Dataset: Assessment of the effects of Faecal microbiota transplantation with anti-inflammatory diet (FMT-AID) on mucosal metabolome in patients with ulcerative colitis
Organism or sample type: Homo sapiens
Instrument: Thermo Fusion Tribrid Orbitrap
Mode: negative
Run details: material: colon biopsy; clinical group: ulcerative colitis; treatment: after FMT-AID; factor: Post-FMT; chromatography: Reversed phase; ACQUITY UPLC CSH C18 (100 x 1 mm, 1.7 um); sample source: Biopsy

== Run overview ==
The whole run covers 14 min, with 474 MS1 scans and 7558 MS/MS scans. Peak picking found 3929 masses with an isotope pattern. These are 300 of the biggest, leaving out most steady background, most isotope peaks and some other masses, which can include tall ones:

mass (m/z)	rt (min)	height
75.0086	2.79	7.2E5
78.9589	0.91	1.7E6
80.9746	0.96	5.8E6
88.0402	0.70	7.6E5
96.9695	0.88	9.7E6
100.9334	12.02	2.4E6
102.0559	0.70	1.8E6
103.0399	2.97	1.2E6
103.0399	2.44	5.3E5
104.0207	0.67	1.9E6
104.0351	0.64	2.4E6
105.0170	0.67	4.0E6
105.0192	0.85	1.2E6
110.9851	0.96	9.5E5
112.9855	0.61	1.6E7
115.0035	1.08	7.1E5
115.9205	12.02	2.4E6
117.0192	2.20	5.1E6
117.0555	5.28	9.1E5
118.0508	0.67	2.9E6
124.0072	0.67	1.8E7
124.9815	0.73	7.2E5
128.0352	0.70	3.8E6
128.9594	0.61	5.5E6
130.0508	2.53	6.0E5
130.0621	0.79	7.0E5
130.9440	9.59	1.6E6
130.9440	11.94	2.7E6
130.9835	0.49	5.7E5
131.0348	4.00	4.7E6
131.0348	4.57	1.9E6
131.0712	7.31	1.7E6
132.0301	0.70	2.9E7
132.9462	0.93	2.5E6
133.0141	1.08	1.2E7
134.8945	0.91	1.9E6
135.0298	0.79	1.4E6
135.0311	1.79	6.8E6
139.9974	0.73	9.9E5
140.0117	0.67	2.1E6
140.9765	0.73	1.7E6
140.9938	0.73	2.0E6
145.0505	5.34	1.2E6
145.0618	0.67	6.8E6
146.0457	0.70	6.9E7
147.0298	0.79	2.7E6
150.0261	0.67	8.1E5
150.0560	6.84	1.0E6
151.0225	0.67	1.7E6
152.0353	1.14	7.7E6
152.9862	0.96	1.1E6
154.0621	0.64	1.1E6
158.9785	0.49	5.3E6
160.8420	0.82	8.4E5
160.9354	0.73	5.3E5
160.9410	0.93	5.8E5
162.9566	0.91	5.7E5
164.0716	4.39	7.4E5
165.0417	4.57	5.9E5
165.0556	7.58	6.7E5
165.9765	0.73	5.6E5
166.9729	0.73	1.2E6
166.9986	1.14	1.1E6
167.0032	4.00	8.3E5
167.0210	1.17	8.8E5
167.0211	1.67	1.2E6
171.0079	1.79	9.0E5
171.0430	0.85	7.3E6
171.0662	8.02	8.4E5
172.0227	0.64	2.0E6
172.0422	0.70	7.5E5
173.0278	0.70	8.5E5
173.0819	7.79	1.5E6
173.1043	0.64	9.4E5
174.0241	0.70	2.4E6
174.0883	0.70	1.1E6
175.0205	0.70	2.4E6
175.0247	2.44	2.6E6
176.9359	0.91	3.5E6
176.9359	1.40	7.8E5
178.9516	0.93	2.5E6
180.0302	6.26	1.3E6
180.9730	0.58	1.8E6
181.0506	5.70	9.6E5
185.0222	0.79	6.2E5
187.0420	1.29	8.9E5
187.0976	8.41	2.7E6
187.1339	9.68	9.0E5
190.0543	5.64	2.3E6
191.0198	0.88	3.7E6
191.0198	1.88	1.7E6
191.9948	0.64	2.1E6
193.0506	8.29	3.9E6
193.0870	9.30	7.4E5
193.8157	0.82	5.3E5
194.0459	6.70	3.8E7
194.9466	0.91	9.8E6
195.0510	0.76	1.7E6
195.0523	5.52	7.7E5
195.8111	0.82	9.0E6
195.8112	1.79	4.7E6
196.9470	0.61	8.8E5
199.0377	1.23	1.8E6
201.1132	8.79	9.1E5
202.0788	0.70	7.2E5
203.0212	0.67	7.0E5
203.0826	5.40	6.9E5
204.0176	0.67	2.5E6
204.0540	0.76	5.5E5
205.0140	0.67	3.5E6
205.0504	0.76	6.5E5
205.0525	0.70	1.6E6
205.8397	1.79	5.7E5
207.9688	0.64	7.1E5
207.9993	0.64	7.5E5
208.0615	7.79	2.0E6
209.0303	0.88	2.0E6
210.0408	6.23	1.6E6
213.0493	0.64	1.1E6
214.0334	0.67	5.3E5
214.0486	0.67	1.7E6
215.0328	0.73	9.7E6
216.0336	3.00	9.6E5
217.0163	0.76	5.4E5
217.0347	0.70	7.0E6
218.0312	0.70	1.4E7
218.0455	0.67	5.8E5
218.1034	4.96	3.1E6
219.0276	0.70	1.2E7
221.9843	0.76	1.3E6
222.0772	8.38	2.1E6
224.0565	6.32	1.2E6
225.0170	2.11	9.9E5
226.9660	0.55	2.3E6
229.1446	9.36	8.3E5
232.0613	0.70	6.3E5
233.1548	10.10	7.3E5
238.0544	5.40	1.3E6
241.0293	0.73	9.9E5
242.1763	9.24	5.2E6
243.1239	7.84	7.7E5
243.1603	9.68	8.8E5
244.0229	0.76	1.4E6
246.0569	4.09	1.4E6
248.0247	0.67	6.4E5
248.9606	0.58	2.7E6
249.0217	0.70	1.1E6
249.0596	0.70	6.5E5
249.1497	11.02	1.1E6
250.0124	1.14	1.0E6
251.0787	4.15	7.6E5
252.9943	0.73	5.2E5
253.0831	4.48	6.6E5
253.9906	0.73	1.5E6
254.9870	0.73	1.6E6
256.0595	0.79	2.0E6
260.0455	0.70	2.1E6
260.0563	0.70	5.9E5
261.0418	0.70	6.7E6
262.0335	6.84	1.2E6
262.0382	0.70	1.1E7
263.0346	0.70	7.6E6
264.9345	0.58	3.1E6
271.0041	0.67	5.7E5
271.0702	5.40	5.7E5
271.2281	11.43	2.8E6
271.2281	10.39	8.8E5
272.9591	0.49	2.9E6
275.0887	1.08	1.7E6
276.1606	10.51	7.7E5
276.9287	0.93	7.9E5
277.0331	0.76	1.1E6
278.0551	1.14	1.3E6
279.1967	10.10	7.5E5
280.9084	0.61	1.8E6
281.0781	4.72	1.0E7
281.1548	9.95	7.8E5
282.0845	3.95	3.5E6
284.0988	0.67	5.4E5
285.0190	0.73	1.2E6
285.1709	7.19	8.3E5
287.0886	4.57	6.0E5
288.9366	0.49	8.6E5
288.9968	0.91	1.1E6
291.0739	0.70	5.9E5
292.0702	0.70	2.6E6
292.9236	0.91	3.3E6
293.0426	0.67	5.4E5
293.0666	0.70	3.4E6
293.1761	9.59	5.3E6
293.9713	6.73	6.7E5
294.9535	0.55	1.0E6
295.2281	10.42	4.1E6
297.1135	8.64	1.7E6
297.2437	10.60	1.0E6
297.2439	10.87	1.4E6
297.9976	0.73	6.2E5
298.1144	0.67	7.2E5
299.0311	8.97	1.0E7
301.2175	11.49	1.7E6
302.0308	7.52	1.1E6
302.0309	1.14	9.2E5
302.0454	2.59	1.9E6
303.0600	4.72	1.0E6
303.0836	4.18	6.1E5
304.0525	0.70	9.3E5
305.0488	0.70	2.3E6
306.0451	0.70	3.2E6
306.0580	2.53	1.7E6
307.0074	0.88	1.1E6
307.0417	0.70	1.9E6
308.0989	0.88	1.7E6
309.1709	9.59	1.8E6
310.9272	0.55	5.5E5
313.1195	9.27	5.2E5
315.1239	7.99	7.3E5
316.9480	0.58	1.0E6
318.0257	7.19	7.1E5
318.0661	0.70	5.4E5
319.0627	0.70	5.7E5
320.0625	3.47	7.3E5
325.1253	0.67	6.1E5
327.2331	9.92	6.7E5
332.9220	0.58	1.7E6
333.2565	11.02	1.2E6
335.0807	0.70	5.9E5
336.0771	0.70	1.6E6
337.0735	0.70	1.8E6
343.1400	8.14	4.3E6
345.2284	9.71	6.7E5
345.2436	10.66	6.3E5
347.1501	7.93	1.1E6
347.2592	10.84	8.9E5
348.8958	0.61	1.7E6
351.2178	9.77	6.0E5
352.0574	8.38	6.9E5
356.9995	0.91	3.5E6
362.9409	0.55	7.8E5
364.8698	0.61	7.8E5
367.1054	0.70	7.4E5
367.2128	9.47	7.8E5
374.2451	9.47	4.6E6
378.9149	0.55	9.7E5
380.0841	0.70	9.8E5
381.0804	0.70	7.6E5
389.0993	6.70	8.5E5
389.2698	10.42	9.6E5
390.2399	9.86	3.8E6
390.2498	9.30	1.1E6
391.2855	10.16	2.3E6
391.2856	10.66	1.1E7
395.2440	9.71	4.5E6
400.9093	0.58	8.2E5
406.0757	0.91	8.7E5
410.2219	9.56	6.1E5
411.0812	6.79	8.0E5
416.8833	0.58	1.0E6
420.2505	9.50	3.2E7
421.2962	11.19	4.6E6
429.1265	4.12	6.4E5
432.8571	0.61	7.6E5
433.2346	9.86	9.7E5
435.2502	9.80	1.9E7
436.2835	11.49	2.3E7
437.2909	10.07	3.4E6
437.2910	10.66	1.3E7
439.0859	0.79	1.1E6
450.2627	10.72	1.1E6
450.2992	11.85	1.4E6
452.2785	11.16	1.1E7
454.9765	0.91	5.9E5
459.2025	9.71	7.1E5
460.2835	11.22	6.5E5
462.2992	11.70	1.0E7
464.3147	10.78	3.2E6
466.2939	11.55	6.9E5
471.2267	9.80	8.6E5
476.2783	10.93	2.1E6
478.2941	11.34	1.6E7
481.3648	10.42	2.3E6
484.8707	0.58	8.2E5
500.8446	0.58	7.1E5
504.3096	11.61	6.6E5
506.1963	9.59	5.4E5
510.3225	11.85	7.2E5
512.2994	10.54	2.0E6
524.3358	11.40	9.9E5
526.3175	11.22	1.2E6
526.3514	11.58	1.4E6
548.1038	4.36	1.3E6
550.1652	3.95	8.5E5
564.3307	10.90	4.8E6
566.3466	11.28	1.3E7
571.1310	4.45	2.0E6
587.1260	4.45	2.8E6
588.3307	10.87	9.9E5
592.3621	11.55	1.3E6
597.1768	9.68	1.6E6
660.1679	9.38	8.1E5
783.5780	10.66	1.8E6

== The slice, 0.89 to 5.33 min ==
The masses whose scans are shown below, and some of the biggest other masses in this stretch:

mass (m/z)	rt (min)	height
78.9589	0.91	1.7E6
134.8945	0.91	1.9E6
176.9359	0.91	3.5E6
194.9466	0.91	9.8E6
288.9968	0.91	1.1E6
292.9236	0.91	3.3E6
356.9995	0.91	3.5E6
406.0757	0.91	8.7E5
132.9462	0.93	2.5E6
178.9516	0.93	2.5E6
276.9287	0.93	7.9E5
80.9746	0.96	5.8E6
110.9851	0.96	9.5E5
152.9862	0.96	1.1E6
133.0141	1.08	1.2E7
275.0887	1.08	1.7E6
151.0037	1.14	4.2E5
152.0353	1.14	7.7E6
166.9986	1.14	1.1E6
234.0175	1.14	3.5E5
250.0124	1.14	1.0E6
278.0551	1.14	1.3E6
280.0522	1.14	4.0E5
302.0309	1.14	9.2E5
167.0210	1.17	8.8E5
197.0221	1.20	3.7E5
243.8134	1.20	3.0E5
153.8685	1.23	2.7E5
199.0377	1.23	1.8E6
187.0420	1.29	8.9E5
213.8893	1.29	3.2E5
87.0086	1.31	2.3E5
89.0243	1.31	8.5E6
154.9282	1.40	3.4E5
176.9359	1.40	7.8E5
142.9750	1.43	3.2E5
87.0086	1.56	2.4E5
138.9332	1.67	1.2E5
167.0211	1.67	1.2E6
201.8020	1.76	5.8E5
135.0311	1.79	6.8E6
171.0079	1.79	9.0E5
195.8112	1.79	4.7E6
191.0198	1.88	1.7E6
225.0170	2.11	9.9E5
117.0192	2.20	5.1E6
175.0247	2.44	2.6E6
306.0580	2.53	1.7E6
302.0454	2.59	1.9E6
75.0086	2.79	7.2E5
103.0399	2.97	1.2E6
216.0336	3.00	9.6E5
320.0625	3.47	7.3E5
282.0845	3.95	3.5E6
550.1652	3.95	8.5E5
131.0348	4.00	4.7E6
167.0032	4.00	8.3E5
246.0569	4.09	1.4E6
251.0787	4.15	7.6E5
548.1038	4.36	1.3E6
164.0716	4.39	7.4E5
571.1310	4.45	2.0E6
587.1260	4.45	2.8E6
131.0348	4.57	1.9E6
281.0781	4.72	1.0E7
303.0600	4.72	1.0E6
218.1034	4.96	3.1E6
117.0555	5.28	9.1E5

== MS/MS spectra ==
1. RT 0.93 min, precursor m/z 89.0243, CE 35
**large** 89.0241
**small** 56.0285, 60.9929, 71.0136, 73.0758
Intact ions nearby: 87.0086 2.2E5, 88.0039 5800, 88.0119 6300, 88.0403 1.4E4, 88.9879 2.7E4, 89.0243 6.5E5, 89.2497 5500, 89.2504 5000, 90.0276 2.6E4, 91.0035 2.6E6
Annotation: Tentative composition C3H5O3-. Possibly formed in the source. Estimated probability 0.76.
Peak assignments: 60.9929 = CHO3- | 71.0136 = C3H3O2- | 89.0241 = precursor

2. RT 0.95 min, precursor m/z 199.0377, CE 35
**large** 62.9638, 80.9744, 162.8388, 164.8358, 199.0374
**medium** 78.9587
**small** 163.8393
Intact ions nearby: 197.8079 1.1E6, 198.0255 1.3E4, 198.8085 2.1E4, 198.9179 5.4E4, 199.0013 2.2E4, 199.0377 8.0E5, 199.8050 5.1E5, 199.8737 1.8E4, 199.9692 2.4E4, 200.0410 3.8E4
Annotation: C5H12O6P-; most likely C5H13O6P as [M-H]-. No structure assigned. Estimated probability 0.74.
Peak assignments: 78.9587 = O3P- | 80.9744 = H2O3P- | 199.0374 = precursor
Structure candidates for C5H13O6P [M-H]-, most likely first: OCC(CO)(CO)COP(O)O (0.19) | [(2R,3S)-2,3,4-trihydroxypentyl] dihydrogen phosphite, CC(O)C(O)C(O)COP(O)O (0.06) | other (0.75)

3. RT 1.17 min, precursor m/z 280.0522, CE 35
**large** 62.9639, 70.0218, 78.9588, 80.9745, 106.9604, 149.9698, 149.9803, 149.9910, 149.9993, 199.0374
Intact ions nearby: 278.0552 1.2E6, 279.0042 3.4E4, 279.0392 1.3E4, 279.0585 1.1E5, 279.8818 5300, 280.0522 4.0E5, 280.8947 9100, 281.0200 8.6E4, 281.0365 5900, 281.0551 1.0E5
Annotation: Reads as inorganic or metal-containing ion. Estimated probability 0.65.

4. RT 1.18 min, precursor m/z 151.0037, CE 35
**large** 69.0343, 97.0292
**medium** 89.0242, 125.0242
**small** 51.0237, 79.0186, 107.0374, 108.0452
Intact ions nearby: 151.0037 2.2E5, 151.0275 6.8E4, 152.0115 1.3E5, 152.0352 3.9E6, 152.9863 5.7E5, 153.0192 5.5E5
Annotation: Ion formula C7H3O4-; adduct and structure open. Some main peaks are unassigned, so the spectrum may be mixed.

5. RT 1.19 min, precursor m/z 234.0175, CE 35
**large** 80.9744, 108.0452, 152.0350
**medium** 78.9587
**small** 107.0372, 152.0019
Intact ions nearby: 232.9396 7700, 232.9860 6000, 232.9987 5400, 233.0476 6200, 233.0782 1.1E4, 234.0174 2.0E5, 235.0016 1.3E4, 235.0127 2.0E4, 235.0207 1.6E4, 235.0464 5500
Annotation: Tentative composition C7H9NO6P-. Estimated probability 0.67.
Peak assignments: 78.9587 = O3P- | 80.9744 = H2O3P- | 108.0452 = C6H6NO- | 152.0350 = C7H6NO3-

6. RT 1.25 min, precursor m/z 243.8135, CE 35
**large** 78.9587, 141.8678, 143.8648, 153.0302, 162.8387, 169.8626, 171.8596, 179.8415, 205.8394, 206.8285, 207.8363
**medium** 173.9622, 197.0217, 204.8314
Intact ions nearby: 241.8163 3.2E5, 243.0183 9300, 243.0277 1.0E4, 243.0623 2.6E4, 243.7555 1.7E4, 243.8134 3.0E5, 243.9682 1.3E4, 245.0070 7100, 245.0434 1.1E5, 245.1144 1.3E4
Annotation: Reads as inorganic or metal-containing ion. Estimated probability 0.80.

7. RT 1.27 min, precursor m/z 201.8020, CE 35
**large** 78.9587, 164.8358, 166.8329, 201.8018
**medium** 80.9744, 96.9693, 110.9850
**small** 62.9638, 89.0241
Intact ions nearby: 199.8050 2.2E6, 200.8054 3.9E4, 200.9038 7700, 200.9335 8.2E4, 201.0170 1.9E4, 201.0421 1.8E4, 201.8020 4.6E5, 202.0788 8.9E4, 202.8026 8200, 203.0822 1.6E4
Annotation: Reads as inorganic or metal-containing ion. Estimated probability 0.80.

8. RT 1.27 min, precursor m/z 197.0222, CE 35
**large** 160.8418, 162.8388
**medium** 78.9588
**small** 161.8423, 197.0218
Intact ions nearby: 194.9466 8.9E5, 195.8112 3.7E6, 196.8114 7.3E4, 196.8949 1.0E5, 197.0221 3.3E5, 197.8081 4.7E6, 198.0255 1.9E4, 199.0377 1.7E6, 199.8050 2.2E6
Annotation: Reads as inorganic or metal-containing ion. Estimated probability 0.80.

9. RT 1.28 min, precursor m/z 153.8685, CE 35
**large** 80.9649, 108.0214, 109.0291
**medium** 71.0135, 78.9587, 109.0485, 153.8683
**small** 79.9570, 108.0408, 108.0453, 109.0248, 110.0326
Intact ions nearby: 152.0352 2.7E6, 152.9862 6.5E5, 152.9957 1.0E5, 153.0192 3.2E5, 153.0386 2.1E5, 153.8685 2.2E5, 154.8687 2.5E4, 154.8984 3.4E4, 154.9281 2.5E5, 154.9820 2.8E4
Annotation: Reads as inorganic or metal-containing ion. A better scan would help confirm this. Estimated probability 0.78.

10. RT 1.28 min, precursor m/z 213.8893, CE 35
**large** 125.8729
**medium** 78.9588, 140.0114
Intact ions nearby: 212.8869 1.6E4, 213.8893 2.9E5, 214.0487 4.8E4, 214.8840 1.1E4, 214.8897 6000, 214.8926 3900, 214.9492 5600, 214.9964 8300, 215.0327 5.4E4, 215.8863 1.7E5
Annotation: Reads as inorganic or metal-containing ion. Estimated probability 0.80.

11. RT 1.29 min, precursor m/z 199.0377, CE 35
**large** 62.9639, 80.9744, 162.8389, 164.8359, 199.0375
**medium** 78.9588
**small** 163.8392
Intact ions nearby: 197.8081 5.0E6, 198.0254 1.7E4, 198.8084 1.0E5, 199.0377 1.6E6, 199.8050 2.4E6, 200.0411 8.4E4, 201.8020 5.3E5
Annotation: C5H12O6P-; most likely C5H13O6P as [M-H]-. No structure assigned. Estimated probability 0.74.
Peak assignments: 78.9588 = O3P- | 80.9744 = H2O3P- | 199.0375 = precursor
Structure candidates for C5H13O6P [M-H]-, most likely first: OCC(CO)(CO)COP(O)O (0.19) | [(2R,3S)-2,3,4-trihydroxypentyl] dihydrogen phosphite, CC(O)C(O)C(O)COP(O)O (0.06) | other (0.75)

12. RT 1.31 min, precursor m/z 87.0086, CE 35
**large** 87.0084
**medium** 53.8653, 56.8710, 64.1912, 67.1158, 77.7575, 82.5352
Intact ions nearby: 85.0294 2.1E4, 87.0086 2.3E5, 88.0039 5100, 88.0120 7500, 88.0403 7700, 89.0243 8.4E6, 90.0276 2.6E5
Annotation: Tentative composition C3H3O3-. Another ion of the same compound would help confirm this.

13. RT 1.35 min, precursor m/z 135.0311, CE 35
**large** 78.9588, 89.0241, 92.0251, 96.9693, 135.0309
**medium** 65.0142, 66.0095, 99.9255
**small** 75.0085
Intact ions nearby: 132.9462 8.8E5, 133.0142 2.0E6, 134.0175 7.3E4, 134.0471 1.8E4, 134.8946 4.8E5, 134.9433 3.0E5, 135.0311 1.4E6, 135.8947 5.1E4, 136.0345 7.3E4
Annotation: Ion formula C5H3N4O-; adduct and structure open.

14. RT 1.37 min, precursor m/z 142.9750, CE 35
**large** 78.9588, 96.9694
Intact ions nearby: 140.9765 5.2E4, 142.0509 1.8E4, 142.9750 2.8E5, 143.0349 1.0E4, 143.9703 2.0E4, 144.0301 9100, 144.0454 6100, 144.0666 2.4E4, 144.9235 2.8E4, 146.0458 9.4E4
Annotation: Tentative composition CH4O6P-. Estimated probability 0.87.
Peak assignments: 78.9588 = O3P- | 96.9694 = H2O4P-

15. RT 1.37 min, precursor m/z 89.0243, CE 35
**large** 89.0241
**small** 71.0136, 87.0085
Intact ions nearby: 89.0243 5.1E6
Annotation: Likely Lactic acid, CC(O)C(=O)O (C3H6O3, [M-H]-). A better scan would help confirm this. Estimated probability 0.78.
Peak assignments: 71.0136 = C3H3O2- | 89.0241 = precursor
Structure candidates for C3H6O3 [M-H]-, most likely first: Lactic acid, CC(O)C(=O)O (0.78) | Dihydroxyacetone, O=C(CO)CO (0.05) | other (0.17)

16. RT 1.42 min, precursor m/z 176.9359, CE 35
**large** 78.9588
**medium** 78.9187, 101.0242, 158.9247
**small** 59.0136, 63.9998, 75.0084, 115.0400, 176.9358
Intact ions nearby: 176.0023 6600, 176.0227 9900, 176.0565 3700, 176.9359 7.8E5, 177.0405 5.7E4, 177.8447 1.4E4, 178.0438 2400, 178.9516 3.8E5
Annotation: Reads as inorganic or metal-containing ion. A better scan would help confirm this. Estimated probability 0.78.

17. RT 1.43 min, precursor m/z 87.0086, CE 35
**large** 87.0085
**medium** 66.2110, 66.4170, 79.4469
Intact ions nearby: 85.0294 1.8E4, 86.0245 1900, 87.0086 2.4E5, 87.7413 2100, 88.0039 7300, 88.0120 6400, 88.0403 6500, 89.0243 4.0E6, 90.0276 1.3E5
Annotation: Tentative composition C3H3O3-. Another ion of the same compound would help confirm this.

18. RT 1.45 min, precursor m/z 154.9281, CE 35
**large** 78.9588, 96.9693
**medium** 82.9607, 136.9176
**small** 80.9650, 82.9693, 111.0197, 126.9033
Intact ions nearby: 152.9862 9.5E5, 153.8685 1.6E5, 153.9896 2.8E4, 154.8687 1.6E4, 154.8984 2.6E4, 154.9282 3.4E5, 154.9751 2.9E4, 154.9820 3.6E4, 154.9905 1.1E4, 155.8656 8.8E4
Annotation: Reads as inorganic or metal-containing ion. Estimated probability 0.80.

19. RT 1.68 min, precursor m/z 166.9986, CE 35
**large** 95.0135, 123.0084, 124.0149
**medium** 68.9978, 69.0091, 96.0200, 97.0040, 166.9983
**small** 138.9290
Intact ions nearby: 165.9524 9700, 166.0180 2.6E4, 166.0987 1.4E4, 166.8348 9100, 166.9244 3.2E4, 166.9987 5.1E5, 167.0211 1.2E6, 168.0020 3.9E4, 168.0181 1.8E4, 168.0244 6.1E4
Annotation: C7H3O5-; most likely C7H4O5 as [M-H]-. No structure assigned. Estimated probability 0.97.
Peak assignments: 68.9978 = C3HO2- | 95.0135 = C5H3O2- | 166.9983 = precursor
Structure candidates for C7H4O5 [M-H]-, most likely first: O=C(O)C1=CC(=O)C(O)=CC1=O (in silico) (0.09) | 2-oxo-3-(5-oxofuran-2-ylidene)propanoic acid, O=C1C=CC(=CC(=O)C(=O)O)O1 (0.08) | 6-formyl-4-oxopyran-2-carboxylic acid, O=Cc1cc(=O)cc(C(=O)O)o1 (0.06) | 3-(2,5-dioxofuran-3-yl)prop-2-enoic acid, O=C(O)C=CC1=CC(=O)OC1=O (0.06) | other (0.71)

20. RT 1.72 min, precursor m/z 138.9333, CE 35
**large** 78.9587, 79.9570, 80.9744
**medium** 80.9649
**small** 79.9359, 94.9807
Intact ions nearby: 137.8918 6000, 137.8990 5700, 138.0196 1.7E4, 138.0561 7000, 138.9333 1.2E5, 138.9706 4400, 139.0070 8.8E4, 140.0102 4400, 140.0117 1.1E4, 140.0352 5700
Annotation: Reads as inorganic or metal-containing ion. Estimated probability 0.65.

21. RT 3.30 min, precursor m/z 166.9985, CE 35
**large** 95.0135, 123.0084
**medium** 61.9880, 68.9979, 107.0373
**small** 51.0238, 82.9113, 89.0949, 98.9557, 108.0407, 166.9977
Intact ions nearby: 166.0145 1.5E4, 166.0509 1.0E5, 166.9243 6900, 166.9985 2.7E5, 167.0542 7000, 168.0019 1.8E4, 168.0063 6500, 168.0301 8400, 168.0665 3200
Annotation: Ion formula C7H3O5-; adduct and structure open. Estimated probability 1.00.
Peak assignments: 68.9979 = C3HO2- | 95.0135 = C5H3O2- | 166.9977 = precursor

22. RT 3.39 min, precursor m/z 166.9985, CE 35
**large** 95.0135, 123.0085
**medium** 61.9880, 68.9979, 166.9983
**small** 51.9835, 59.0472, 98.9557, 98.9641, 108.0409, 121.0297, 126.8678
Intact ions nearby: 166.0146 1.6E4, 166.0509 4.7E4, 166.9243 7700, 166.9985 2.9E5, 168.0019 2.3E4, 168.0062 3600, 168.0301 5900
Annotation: Ion formula C7H3O5-; adduct and structure open. Estimated probability 1.00.
Peak assignments: 68.9979 = C3HO2- | 95.0135 = C5H3O2- | 166.9983 = precursor

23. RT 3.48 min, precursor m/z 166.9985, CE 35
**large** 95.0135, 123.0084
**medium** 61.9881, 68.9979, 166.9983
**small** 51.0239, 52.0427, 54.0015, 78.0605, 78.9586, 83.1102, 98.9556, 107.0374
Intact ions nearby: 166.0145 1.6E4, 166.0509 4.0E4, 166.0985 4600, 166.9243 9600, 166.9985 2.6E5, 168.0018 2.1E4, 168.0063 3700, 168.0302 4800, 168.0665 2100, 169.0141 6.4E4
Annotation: Ion formula C7H3O5-; adduct and structure open. Estimated probability 1.00.
Peak assignments: 68.9979 = C3HO2- | 95.0135 = C5H3O2- | 166.9983 = precursor

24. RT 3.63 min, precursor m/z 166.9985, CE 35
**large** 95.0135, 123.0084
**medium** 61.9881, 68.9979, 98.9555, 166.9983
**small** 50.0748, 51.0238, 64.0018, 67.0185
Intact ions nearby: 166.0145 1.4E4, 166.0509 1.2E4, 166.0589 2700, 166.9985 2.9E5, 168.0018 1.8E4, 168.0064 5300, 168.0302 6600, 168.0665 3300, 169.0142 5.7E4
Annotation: Ion formula C7H3O5-; adduct and structure open. Estimated probability 1.00.
Peak assignments: 68.9979 = C3HO2- | 95.0135 = C5H3O2- | 166.9983 = precursor

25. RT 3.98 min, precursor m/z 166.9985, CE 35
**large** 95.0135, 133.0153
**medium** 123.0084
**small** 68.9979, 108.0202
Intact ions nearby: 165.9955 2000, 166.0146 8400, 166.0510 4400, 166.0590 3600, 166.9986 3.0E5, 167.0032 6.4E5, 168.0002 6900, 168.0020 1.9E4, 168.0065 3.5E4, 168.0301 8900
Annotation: Ion formula C7H3O5-; adduct and structure open. A better scan would help confirm this. The spectrum may be mixed.

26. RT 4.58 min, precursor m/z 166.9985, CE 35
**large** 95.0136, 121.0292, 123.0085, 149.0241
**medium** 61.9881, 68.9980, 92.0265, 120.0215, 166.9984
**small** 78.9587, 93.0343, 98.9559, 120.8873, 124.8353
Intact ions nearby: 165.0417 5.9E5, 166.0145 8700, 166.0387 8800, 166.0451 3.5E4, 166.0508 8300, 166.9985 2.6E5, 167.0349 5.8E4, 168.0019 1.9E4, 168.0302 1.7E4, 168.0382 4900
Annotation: C7H3O5-; most likely C7H4O5 as [M-H]-. No structure assigned. A better scan would help confirm this. Estimated probability 0.88.
Peak assignments: 68.9980 = C3HO2- | 95.0136 = C5H3O2- | 166.9984 = precursor
Structure candidates for C7H4O5 [M-H]-, most likely first: 6-formyl-4-oxopyran-2-carboxylic acid, O=Cc1cc(=O)cc(C(=O)O)o1 (0.11) | O=C(O)C1=CC(=O)C(O)=CC1=O (in silico) (0.07) | 2-oxo-3-(5-oxofuran-2-ylidene)propanoic acid, O=C1C=CC(=CC(=O)C(=O)O)O1 (0.05) | other (0.77)

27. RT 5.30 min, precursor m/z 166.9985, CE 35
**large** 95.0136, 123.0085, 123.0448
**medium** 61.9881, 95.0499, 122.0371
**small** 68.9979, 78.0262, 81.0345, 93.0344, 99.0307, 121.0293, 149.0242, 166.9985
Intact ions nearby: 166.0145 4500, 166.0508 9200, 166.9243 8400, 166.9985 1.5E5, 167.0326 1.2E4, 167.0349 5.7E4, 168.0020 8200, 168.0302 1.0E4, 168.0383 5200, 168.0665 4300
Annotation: Tentative composition C7H3O5-. This spectrum alone may not be enough to confirm it. Some main peaks are unassigned, so the spectrum may be mixed.

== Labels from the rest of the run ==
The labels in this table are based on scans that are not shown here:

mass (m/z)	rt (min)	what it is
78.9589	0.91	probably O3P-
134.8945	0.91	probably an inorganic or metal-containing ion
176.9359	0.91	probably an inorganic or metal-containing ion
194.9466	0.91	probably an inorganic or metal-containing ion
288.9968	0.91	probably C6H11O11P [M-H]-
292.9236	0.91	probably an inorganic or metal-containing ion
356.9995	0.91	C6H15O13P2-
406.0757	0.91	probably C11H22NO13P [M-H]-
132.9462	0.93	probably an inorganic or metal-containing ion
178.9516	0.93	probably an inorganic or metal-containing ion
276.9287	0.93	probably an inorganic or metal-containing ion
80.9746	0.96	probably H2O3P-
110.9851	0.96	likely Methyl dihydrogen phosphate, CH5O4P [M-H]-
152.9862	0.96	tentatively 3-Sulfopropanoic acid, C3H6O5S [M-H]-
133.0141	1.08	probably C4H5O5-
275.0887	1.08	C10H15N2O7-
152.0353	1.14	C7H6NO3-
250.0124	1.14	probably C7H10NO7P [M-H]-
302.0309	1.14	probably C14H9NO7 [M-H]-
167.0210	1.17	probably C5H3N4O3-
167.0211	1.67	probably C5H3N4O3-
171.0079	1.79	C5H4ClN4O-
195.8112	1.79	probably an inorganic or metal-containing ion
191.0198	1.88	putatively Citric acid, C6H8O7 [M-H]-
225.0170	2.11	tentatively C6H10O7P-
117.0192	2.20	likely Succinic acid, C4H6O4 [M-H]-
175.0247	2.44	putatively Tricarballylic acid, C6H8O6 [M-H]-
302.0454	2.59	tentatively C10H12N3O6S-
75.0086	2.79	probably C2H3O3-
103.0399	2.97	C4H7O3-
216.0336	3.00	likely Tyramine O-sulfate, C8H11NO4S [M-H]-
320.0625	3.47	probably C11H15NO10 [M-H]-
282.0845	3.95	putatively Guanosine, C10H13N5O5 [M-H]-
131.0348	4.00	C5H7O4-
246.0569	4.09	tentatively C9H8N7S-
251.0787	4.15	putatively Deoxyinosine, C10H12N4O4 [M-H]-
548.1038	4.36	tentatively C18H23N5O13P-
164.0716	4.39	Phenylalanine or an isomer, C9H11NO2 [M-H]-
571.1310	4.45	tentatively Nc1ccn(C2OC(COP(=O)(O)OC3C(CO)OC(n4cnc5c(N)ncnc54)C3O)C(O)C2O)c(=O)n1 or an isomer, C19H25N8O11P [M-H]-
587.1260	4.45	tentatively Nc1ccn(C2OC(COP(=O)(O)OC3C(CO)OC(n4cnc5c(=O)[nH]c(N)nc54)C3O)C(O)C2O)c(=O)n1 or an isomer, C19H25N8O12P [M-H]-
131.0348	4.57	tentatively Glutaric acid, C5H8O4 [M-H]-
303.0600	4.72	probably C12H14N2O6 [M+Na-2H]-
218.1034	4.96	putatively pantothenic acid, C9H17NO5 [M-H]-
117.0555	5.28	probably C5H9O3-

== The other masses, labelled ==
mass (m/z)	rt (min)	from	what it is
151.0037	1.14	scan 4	probably C7H3O4- (the spectrum may be mixed)
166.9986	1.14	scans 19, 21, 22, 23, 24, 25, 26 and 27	probably C7H4O5 [M-H]-
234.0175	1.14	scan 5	tentatively C7H9NO6P-
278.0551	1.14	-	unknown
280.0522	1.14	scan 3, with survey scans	probably an isotope peak of 278.0551
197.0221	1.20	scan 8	probably an inorganic or metal-containing ion
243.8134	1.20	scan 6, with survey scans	probably an isotope peak of 241.8163
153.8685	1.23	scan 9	probably an inorganic or metal-containing ion
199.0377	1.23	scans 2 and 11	probably C5H13O6P [M-H]-
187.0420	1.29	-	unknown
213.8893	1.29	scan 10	probably an inorganic or metal-containing ion
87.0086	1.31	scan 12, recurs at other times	tentatively C3H3O3- (perhaps background, or a peak's tail)
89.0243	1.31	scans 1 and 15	likely Lactic acid, C3H6O3 [M-H]-
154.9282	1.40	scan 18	probably an inorganic or metal-containing ion
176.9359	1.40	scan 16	probably an inorganic or metal-containing ion
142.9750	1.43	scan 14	tentatively CH4O6P-
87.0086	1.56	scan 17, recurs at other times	tentatively C3H3O3- (perhaps background, or a peak's tail)
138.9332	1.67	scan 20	probably an inorganic or metal-containing ion
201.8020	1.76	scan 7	probably an inorganic or metal-containing ion
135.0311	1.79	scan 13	probably C5H3N4O-
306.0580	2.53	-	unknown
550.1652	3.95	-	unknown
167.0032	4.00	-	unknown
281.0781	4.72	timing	probably [M-H]- of the molecule that gives 303.0600 (C12H14N2O6)

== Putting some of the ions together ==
- At 4.72 min, 2 masses probably come from one molecule, C12H14N2O6: 303.0600 [M+Na-2H]- and 281.0781 [M-H]-.